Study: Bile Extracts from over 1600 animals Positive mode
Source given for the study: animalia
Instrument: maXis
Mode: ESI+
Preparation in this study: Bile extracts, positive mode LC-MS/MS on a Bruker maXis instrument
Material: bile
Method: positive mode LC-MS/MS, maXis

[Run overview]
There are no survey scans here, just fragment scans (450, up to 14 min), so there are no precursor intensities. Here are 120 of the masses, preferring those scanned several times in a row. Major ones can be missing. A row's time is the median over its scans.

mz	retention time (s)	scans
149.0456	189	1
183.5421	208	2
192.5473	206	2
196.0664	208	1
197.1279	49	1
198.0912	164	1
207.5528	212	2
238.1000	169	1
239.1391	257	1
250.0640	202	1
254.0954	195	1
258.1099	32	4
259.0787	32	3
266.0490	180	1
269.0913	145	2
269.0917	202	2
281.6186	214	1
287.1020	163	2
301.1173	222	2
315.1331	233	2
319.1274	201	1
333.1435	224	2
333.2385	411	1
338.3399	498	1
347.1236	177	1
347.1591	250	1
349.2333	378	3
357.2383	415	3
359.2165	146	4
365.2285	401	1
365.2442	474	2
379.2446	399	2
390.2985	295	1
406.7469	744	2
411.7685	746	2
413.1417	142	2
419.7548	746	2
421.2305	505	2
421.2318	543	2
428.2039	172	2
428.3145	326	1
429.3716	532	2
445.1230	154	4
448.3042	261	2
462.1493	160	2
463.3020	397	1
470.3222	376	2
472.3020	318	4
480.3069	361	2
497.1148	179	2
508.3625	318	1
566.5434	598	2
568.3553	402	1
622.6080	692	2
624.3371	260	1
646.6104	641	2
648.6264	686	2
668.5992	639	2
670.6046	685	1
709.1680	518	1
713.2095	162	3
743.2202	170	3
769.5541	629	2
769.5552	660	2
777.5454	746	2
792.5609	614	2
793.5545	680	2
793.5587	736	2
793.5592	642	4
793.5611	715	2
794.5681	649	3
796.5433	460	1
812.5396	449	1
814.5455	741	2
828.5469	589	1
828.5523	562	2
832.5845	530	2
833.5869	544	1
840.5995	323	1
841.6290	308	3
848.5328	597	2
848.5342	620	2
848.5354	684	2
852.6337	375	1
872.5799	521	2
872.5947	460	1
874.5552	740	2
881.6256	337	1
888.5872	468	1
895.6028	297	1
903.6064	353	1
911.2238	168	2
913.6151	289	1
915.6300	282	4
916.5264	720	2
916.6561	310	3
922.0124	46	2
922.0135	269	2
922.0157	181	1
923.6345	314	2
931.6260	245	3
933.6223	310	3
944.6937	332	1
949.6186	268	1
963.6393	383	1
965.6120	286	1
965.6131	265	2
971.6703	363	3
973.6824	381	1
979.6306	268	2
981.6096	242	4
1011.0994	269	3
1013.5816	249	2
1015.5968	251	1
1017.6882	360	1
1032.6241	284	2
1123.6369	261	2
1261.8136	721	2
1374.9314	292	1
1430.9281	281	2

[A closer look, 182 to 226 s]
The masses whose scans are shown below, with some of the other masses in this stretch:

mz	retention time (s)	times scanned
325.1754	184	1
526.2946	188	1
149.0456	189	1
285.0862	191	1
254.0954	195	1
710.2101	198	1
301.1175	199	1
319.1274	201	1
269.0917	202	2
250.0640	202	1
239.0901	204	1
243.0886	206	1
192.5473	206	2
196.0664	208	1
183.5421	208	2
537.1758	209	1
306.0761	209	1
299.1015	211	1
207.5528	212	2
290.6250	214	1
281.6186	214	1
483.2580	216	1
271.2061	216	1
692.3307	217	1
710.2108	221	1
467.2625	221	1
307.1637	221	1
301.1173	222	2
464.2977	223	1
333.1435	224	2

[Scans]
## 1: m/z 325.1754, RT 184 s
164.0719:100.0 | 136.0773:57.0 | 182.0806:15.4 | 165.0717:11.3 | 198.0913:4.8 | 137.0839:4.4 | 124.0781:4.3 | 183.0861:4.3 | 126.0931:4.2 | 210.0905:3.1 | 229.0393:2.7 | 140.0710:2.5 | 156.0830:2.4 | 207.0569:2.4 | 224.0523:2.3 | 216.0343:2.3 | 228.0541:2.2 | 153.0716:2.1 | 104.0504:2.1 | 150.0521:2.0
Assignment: Best ion formula, uncertain: C16H25N2O5+. The call may need more than this one scan.
Peak assignments:
198.0913 = C13H12NO+
182.0806 = C9H12NO3+
164.0719 = C9H10NO2+

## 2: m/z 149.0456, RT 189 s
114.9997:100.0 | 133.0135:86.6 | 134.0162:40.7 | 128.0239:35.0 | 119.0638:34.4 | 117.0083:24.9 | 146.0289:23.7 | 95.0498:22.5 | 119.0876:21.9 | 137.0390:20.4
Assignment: Best ion formula, uncertain: C5H9O5+. This scan alone may not settle the call. Much of the strong signal is not assigned to this ion.

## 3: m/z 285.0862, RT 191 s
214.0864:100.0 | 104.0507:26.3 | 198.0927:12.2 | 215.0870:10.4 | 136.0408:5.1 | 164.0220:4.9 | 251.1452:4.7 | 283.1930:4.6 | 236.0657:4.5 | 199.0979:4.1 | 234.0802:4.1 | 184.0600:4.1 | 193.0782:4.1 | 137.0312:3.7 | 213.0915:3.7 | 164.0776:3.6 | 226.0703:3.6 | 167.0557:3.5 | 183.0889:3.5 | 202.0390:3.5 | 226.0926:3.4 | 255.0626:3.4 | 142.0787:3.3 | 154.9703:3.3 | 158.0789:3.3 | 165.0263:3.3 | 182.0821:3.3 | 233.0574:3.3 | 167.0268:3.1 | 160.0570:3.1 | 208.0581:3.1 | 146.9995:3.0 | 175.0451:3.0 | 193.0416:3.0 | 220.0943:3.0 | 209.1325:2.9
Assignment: Likely formula C15H12N2O4 ([M+H]+, ion C15H13N2O4+). Likely class: Azolidines.
Peak assignments:
214.0864 = C13H12NO2+ loss of C2HNO2
198.0927 = C13H12NO+ loss of C2HNO3
104.0507 = C7H6N+
Possible structures for C15H12N2O4 [M+H]+ (probability):
Phenytoin catechol, O=C1NC(=O)C(c2ccccc2)(c2ccc(O)c(O)c2)N1 (0.39)
5,5-Bis(4-hydroxyphenyl)hydantoin, O=C1NC(=O)C(c2ccc(O)cc2)(c2ccc(O)cc2)N1 (0.14)
O=C1NC(=O)C(c2ccccc2)(c2cc(O)cc(O)c2)N1 (in silico) (0.03)
not listed (0.44)

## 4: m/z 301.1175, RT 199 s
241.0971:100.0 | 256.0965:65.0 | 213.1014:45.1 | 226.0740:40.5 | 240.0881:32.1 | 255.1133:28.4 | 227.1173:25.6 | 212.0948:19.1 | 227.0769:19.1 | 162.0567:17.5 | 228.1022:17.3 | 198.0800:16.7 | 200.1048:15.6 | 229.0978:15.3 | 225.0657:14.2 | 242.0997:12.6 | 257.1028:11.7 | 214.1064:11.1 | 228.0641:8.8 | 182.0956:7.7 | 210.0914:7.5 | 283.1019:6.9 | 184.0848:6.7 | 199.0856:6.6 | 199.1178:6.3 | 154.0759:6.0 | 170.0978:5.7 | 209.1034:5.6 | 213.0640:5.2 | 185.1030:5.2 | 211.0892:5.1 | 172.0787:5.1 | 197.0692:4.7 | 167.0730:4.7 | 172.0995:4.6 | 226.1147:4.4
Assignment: Likely formula C16H16N2O4 ([M+H]+, ion C16H17N2O4+).
Peak assignments:
256.0965 = C15H14NO3+ loss of CH3NO
255.1133 = C15H15N2O2+ loss of CH2O2
241.0971 = C14H13N2O2+ loss of C2H4O2
229.0978 = C13H13N2O2+ loss of C3H4O2
228.1022 = C14H14NO2+ loss of C2H3NO2
228.0641 = C13H10NO3+ loss of C3H7NO
227.1173 = C14H15N2O+ loss of C2H2O3
225.0657 = C13H9N2O2+ loss of C3H8O2
213.1014 = C13H13N2O+ loss of C3H4O3
213.0640 = C12H9N2O2+ loss of C4H8O2
210.0914 = C14H12NO+ loss of C2H5NO3
197.0692 = C12H9N2O+
182.0956 = C13H12N+
170.0978 = C12H12N+

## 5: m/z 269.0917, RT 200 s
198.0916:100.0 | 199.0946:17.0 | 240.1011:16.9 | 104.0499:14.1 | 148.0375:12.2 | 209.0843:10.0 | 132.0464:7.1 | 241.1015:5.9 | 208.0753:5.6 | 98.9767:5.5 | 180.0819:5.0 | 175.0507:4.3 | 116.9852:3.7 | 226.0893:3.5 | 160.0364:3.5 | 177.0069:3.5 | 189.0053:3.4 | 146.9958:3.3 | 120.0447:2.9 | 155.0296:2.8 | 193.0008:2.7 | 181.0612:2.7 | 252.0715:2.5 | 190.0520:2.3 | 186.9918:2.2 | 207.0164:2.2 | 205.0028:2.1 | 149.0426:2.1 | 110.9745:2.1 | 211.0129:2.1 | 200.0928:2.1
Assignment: [M+H]+ of C15H12N2O3; best candidate, uncertain: 5-(4-Hydroxyphenyl)-5-phenylhydantoin, O=C1NC(=O)C(c2ccccc2)(c2ccc(O)cc2)N1. Likely class: Azolidines.
Peak assignments:
208.0753 = C14H10NO+ loss of CH3NO2
198.0916 = C13H12NO+ loss of C2HNO2
180.0819 = C13H10N+ loss of C2H3NO3
175.0507 = C9H7N2O2+ loss of C6H6O
148.0375 = C8H6NO2+
104.0499 = C7H6N+
Possible structures for C15H12N2O3 [M+H]+ (probability):
5-(4-Hydroxyphenyl)-5-phenylhydantoin, O=C1NC(=O)C(c2ccccc2)(c2ccc(O)cc2)N1 (0.58)
3'-HPPH, O=C1NC(=O)C(c2ccccc2)(c2cccc(O)c2)N1 (0.29)
5-(2-hydroxyphenyl)-5-phenylimidazolidine-2,4-dione, O=C1NC(=O)C(c2ccccc2)(c2ccccc2O)N1 (0.06)
not listed (0.07)

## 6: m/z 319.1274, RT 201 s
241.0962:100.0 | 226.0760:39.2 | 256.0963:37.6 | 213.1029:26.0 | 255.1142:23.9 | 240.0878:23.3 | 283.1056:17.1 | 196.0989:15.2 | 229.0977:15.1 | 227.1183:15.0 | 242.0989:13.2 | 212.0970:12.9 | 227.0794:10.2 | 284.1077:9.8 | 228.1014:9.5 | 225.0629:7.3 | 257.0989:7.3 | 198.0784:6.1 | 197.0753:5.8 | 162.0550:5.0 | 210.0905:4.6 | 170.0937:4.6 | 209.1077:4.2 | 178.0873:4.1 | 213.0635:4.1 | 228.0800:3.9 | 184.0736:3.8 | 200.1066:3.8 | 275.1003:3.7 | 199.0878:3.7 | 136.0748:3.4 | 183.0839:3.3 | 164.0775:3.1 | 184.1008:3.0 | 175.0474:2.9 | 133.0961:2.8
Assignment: Likely formula C16H18N2O5 ([M+H]+, ion C16H19N2O5+).
Peak assignments:
283.1056 = C16H15N2O3+ loss of 2 H2O
256.0963 = C15H14NO3+ loss of CH5NO2
255.1142 = C15H15N2O2+ loss of CH2O2 + H2O
241.0962 = C14H13N2O2+ loss of C2H6O3
240.0878 = C11H14NO5+ loss of C5H5N
229.0977 = C13H13N2O2+ loss of C3H6O3
228.1014 = C14H14NO2+ loss of C2H5NO3
227.1183 = C14H15N2O+ loss of C2H4O4
213.1029 = C13H13N2O+
210.0905 = C14H12NO+
209.1077 = C14H13N2+
178.0873 = C10H12NO2+
162.0550 = C9H8NO2+
Possible structures for C16H18N2O5 [M+H]+ (probability):
C=CC1=C(C)C(O)(C=C2NC(=O)C(CCC(=O)O)=C2C)NC1=O (0.09)
C=CC1=C(C)C(=O)NC1(O)C=C1NC(=O)C(CCC(=O)O)=C1C (0.08)
C=CC1=C(C)C(=O)NC1=CC1(O)NC(=O)C(CCC(=O)O)=C1C (0.05)
not listed (0.78)

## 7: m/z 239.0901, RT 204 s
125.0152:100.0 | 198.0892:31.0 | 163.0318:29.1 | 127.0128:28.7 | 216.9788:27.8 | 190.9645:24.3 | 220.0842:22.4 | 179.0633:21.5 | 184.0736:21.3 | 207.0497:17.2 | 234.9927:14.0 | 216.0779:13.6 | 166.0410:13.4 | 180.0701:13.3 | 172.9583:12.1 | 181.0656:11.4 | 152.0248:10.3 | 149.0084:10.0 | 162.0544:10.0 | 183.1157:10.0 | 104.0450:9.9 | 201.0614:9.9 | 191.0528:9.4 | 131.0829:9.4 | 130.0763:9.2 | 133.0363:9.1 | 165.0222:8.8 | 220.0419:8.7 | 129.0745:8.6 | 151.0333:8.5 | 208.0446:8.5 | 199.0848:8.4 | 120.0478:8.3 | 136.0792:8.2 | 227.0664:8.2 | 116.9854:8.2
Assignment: Best ion formula, uncertain: C12H15O5+. This scan alone may not settle the call. Much of the strong signal is not assigned to this ion.

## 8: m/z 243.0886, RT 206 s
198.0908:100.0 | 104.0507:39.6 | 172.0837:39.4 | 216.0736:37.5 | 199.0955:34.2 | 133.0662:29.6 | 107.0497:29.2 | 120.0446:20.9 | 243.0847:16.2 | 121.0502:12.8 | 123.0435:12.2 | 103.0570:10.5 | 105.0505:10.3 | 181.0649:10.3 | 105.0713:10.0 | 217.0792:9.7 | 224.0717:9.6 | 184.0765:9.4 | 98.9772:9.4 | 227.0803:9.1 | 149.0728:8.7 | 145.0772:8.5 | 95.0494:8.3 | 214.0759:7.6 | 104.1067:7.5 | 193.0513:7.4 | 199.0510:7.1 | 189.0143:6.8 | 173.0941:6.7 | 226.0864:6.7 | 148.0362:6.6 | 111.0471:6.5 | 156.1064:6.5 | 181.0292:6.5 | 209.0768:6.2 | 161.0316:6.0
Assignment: [M+H]+ of C12H10N4O2, probably lumichrome, Cc1cc2nc3[nH]c(=O)[nH]c(=O)c3nc2cc1C. Likely class: Pteridines and derivatives. This scan alone may not settle the call.
Peak assignments:
243.0847 = C12H11N4O2+ (precursor)
199.0510 = C11H7N2O2+ loss of CH4N2
145.0772 = C9H9N2+ loss of C3H2N2O2
123.0435 = C7H7O2+
121.0502 = C5H5N4+
120.0446 = C7H6NO+
107.0497 = C7H7O+
105.0713 = C8H9+
104.0507 = C7H6N+
95.0494 = C6H7O+
Possible structures for C12H10N4O2 [M+H]+ (probability):
lumichrome, Cc1cc2nc3[nH]c(=O)[nH]c(=O)c3nc2cc1C (0.72)
Cc1cc2nc3[nH]c(=O)c(=O)[nH]c3nc2cc1C (0.04)
not listed (0.24)

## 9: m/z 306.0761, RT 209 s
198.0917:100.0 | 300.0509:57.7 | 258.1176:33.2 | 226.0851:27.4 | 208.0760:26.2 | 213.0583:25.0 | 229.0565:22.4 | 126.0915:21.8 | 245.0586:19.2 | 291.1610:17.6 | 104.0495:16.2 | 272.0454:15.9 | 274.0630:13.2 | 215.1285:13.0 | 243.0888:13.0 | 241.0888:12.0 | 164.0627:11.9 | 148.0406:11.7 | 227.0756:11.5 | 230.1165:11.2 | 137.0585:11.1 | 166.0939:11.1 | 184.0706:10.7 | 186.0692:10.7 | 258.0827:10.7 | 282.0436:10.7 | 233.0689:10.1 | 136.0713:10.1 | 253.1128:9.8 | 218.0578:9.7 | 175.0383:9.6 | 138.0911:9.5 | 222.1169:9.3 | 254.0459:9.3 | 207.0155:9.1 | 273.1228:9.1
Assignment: Best ion formula, uncertain: C16H13NNaO4+. Another ion of the same compound would help confirm this.
Peak assignments:
254.0459 = C14H8NO4+ loss of C2H5Na
245.0586 = C15H10NaO2+ loss of CH3NO2
208.0760 = C14H10NO+ loss of C2H3NaO3
198.0917 = C13H12NO+
175.0383 = C10H7O3+
148.0406 = C8H6NO2+
104.0495 = C7H6N+

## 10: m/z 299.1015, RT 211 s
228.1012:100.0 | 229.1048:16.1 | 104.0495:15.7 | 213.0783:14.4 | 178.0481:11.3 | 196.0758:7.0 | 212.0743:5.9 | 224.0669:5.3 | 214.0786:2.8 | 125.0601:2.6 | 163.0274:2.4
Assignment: Likely formula C16H14N2O4 ([M+H]+, ion C16H15N2O4+). Likely class: Azolidines.
Peak assignments:
228.1012 = C14H14NO2+ loss of C2HNO2
196.0758 = C13H10NO+
178.0481 = C9H8NO3+
104.0495 = C7H6N+
Possible structures for C16H14N2O4 [M+H]+ (probability):
COc1cc(C2(c3ccccc3)NC(=O)NC2=O)ccc1O (0.14)
COc1ccc(C2(c3ccccc3)NC(=O)NC2=O)cc1O (0.14)
not listed (0.72)

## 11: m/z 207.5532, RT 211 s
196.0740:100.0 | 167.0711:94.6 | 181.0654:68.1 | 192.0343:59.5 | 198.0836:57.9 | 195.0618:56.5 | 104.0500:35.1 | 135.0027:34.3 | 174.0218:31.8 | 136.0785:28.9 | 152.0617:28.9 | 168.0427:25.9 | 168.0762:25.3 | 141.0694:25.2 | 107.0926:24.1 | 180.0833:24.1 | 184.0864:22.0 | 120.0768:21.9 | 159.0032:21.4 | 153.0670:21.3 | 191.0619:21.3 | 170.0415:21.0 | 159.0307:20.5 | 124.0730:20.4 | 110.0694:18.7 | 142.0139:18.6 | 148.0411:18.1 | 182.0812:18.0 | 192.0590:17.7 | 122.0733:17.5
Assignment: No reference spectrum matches. No confident formula.

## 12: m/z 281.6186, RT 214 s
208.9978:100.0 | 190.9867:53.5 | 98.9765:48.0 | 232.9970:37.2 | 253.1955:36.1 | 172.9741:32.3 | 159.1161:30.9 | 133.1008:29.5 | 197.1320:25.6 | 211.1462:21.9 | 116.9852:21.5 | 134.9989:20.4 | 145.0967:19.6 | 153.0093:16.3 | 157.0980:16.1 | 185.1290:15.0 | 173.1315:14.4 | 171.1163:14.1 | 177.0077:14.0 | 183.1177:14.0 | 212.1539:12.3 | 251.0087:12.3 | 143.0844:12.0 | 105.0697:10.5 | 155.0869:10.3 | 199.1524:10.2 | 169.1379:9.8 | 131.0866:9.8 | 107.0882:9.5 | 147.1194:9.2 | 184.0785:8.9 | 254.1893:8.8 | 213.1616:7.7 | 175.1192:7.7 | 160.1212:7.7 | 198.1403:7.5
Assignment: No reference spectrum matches. No confident formula.

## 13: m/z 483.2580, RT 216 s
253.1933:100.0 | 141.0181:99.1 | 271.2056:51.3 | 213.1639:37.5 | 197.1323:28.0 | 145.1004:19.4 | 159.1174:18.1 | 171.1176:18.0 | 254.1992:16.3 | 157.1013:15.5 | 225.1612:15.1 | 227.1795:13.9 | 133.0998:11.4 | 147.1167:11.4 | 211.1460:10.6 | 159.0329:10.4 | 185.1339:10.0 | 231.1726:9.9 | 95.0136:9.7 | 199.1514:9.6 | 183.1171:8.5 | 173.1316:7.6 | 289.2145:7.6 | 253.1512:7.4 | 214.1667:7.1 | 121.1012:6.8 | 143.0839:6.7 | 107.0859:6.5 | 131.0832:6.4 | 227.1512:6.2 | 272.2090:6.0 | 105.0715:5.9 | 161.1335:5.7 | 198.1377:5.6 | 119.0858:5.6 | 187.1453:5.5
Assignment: Likely formula C25H38O9 ([M+H]+, ion C25H39O9+). Likely class: Steroids and steroid derivatives.
Peak assignments:
289.2145 = C19H29O2+
271.2056 = C19H27O+
253.1933 = C19H25+
231.1726 = C16H23O+
227.1795 = C17H23+
225.1612 = C17H21+
213.1639 = C16H21+
211.1460 = C16H19+
197.1323 = C15H17+
185.1339 = C14H17+
183.1171 = C14H15+
173.1316 = C13H17+
171.1176 = C13H15+
161.1335 = C12H17+
159.1174 = C12H15+
157.1013 = C12H13+
147.1167 = C11H15+
145.1004 = C11H13+
143.0839 = C11H11+
141.0181 = C6H5O4+
133.0998 = C10H13+
121.1012 = C9H13+
119.0858 = C9H11+
107.0859 = C8H11+
95.0136 = C5H3O2+
Possible structures for C25H38O9 [M+H]+ (probability):
11-beta-hydroxyandrosterone-3-glucuronide, CC12CC(O)C3C(CCC4CC(OC5OC(C(=O)O)C(O)C(O)C5O)CCC43C)C1CCC2=O (0.50)
not listed (0.50)

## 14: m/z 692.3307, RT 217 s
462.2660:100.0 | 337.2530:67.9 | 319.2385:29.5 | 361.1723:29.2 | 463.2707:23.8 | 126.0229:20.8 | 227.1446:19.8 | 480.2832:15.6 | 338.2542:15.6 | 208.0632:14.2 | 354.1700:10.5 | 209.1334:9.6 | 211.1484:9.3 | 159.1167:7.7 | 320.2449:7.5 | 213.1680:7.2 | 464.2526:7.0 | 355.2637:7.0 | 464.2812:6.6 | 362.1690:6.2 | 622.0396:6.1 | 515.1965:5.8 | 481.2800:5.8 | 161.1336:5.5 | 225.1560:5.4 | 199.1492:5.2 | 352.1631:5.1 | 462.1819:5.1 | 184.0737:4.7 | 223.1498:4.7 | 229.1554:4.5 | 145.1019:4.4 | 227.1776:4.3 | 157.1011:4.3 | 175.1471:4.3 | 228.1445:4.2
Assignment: Likely formula C32H53NO13S ([M+H]+, ion C32H54NO13S+). Likely class: Steroids and steroid derivatives.
Peak assignments:
515.1965 = C24H35O10S+
480.2832 = C22H42NO10+
464.2526 = C21H38NO10+
462.1819 = C20H32NO9S+
320.2449 = C16H34NO5+
319.2385 = C24H31+
227.1776 = C17H23+
213.1680 = C13H25S+
211.1484 = C16H19+
209.1334 = C16H17+
208.0632 = C7H14NO4S+
175.1471 = C13H19+
161.1336 = C12H17+
159.1167 = C12H15+
157.1011 = C12H13+
145.1019 = C11H13+
126.0229 = C2H8NO3S+
Possible structures for C32H53NO13S [M+H]+ (probability):
CC(CCC(=O)NCCS(=O)(=O)O)C1CCC2C3C(O)CC4CC(OC5OC(C(=O)O)C(O)C(O)C5O)CCC4(C)C3CC(O)C12C (in silico) (0.17)
not listed (0.83)

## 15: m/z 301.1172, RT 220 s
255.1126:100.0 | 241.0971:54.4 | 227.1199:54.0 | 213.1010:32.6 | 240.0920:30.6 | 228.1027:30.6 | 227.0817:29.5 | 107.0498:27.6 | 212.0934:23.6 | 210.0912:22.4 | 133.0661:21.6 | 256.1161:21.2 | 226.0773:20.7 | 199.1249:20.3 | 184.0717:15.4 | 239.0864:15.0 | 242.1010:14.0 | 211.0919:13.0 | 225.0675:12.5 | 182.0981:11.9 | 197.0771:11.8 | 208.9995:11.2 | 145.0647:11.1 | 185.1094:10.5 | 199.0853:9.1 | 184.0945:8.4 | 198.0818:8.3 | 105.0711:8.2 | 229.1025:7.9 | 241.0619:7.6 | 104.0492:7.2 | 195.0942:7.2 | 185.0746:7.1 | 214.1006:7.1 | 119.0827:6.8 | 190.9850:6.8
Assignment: Likely formula C16H16N2O4 ([M+H]+, ion C16H17N2O4+).
Peak assignments:
255.1126 = C15H15N2O2+ loss of CH2O2
241.0971 = C14H13N2O2+ loss of C2H4O2
241.0619 = C13H9N2O3+ loss of C3H8O
228.1027 = C14H14NO2+ loss of C2H3NO2
227.0817 = C13H11N2O2+ loss of C3H6O2
225.0675 = C13H9N2O2+ loss of C3H8O2
213.1010 = C13H13N2O+ loss of C3H4O3
210.0912 = C14H12NO+ loss of C2H5NO3
199.0853 = C12H11N2O+
145.0647 = C10H9O+
133.0661 = C9H9O+
119.0827 = C4H11N2O2+
107.0498 = C7H7O+
105.0711 = C8H9+
104.0492 = C7H6N+
Possible structures for C16H16N2O4 [M+H]+ (probability):
C=CC1=C(C)C(=CC2=NC(=O)C(CCC(=O)O)=C2C)NC1=O (0.18)
not listed (0.82)

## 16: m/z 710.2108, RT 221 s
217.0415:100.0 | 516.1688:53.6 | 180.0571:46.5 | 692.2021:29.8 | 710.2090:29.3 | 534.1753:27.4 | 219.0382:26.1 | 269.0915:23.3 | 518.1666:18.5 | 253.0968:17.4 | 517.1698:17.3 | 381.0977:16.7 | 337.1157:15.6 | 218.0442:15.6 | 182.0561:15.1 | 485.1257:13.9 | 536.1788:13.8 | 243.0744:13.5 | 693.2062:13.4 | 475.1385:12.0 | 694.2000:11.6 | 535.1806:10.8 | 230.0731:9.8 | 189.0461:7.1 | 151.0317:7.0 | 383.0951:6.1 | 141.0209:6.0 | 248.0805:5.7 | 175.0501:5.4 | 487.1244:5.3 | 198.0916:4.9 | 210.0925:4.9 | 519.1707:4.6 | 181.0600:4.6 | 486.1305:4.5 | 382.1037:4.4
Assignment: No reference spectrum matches. Candidate ion formulas, none certain: C39H37NO10P+, score 0.08. Precursor loses H2O to 692.2021, C6H8O6 to 534.1753.

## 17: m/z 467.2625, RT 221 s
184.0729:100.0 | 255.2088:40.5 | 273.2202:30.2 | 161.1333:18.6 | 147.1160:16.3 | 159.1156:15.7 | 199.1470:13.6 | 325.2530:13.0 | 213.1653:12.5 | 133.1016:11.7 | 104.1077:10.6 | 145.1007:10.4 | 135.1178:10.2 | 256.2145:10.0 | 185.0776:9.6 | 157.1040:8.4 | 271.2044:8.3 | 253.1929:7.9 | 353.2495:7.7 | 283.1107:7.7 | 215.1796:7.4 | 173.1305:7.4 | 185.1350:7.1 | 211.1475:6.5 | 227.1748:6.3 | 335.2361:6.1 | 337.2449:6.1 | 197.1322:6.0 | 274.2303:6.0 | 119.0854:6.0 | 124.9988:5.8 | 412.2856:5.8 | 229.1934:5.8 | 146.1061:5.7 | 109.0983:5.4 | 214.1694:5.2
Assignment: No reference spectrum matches. No confident formula. Fragments with one fitting formula: 135.1178 C10H15+, 133.1016 C10H13+, 119.0854 C9H11+, 104.1077 C5H14NO+.

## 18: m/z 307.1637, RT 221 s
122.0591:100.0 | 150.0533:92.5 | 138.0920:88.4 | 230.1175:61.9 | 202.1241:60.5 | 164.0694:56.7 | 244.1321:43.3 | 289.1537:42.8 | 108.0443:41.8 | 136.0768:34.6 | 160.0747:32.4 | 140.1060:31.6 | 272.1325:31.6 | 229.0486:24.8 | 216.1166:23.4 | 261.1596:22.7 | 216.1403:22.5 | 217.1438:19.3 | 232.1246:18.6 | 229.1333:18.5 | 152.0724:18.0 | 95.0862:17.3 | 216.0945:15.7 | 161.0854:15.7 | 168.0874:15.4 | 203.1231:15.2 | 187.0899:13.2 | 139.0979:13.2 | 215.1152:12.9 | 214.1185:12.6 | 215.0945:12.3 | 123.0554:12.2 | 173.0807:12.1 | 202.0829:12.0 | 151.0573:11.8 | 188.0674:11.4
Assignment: The ion is C16H23N2O4+.
Peak assignments:
289.1537 = C16H21N2O3+ loss of H2O
261.1596 = C15H21N2O2+ loss of CH2O2
244.1321 = C15H18NO2+ loss of CH5NO2
230.1175 = C14H16NO2+ loss of C2H7NO2
229.1333 = C14H17N2O+ loss of C2H6O3
202.1241 = C13H16NO+
173.0807 = C8H13O4+
164.0694 = C9H10NO2+
160.0747 = C10H10NO+
150.0533 = C8H8NO2+
140.1060 = C8H14NO+
138.0920 = C8H12NO+
136.0768 = C8H10NO+
123.0554 = C6H7N2O+
122.0591 = C7H8NO+
108.0443 = C6H6NO+
95.0862 = C7H11+

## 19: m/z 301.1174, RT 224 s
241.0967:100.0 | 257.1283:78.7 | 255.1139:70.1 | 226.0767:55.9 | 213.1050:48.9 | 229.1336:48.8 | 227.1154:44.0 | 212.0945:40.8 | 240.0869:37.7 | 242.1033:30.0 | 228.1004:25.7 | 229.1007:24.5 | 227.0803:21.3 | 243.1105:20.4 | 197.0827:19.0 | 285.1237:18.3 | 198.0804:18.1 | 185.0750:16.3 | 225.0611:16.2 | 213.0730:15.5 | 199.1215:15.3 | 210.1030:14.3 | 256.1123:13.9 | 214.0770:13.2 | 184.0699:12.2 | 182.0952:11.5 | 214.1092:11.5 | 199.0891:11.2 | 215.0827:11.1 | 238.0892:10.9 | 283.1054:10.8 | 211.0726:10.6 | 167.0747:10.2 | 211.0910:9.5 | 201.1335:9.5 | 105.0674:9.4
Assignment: Likely formula C16H16N2O4 ([M+H]+, ion C16H17N2O4+).
Peak assignments:
283.1054 = C16H15N2O3+ loss of H2O
257.1283 = C15H17N2O2+ loss of CO2
255.1139 = C15H15N2O2+ loss of CH2O2
243.1105 = C14H15N2O2+ loss of C2H2O2
241.0967 = C14H13N2O2+ loss of C2H4O2
229.1336 = C14H17N2O+ loss of C2O3
228.1004 = C14H14NO2+ loss of C2H3NO2
215.0827 = C12H11N2O2+ loss of C4H6O2
211.0726 = C9H11N2O4+ loss of C7H6
199.1215 = C13H15N2+
182.0952 = C13H12N+
Possible structures for C16H16N2O4 [M+H]+ (probability):
C=CC1=C(C)C(=CC2=NC(=O)C(CCC(=O)O)=C2C)NC1=O (0.24)
CCC1(O)C(=O)OCc2c1cc1n(c2=O)CC2=CCCN=C21 (0.07)
CCC1=C2Cn3c(cc4c(c3=O)COC(=O)C4O)C2=NCC1 (0.07)
not listed (0.62)

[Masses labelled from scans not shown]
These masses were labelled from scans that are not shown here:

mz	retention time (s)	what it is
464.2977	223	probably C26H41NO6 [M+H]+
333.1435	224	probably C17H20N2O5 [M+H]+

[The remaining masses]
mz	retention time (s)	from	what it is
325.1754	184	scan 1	tentatively C16H25N2O5+
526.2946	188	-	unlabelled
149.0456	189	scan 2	tentatively C5H9O5+ (the spectrum may be mixed)
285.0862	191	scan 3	probably C15H12N2O4 [M+H]+
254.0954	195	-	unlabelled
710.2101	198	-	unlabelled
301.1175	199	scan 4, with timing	probably [M+H-H2O]+ of the molecule that gives 319.1274 (C16H18N2O5)
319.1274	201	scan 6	probably C16H18N2O5 [M+H]+
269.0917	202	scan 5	tentatively 5-(4-Hydroxyphenyl)-5-phenylhydantoin, C15H12N2O3 [M+H]+
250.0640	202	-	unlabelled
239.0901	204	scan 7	tentatively C12H15O5+ (the spectrum may be mixed)
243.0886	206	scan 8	likely lumichrome, C12H10N4O2 [M+H]+
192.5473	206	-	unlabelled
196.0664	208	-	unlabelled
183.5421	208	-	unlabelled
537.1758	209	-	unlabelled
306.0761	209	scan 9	tentatively C16H13NNaO4+
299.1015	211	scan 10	probably C16H14N2O4 [M+H]+
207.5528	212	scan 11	unlabelled
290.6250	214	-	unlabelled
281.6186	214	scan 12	unlabelled
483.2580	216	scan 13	probably C25H38O9 [M+H]+
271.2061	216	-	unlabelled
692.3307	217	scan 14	probably C32H53NO13S [M+H]+
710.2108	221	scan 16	unlabelled
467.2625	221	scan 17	unlabelled
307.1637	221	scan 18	C16H23N2O4+
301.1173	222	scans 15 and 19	probably C16H16N2O4 [M+H]+

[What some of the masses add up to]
- At 201 s, 2 masses probably come from one molecule, C16H18N2O5: 319.1274 [M+H]+ and 301.1175 [M+H-H2O]+.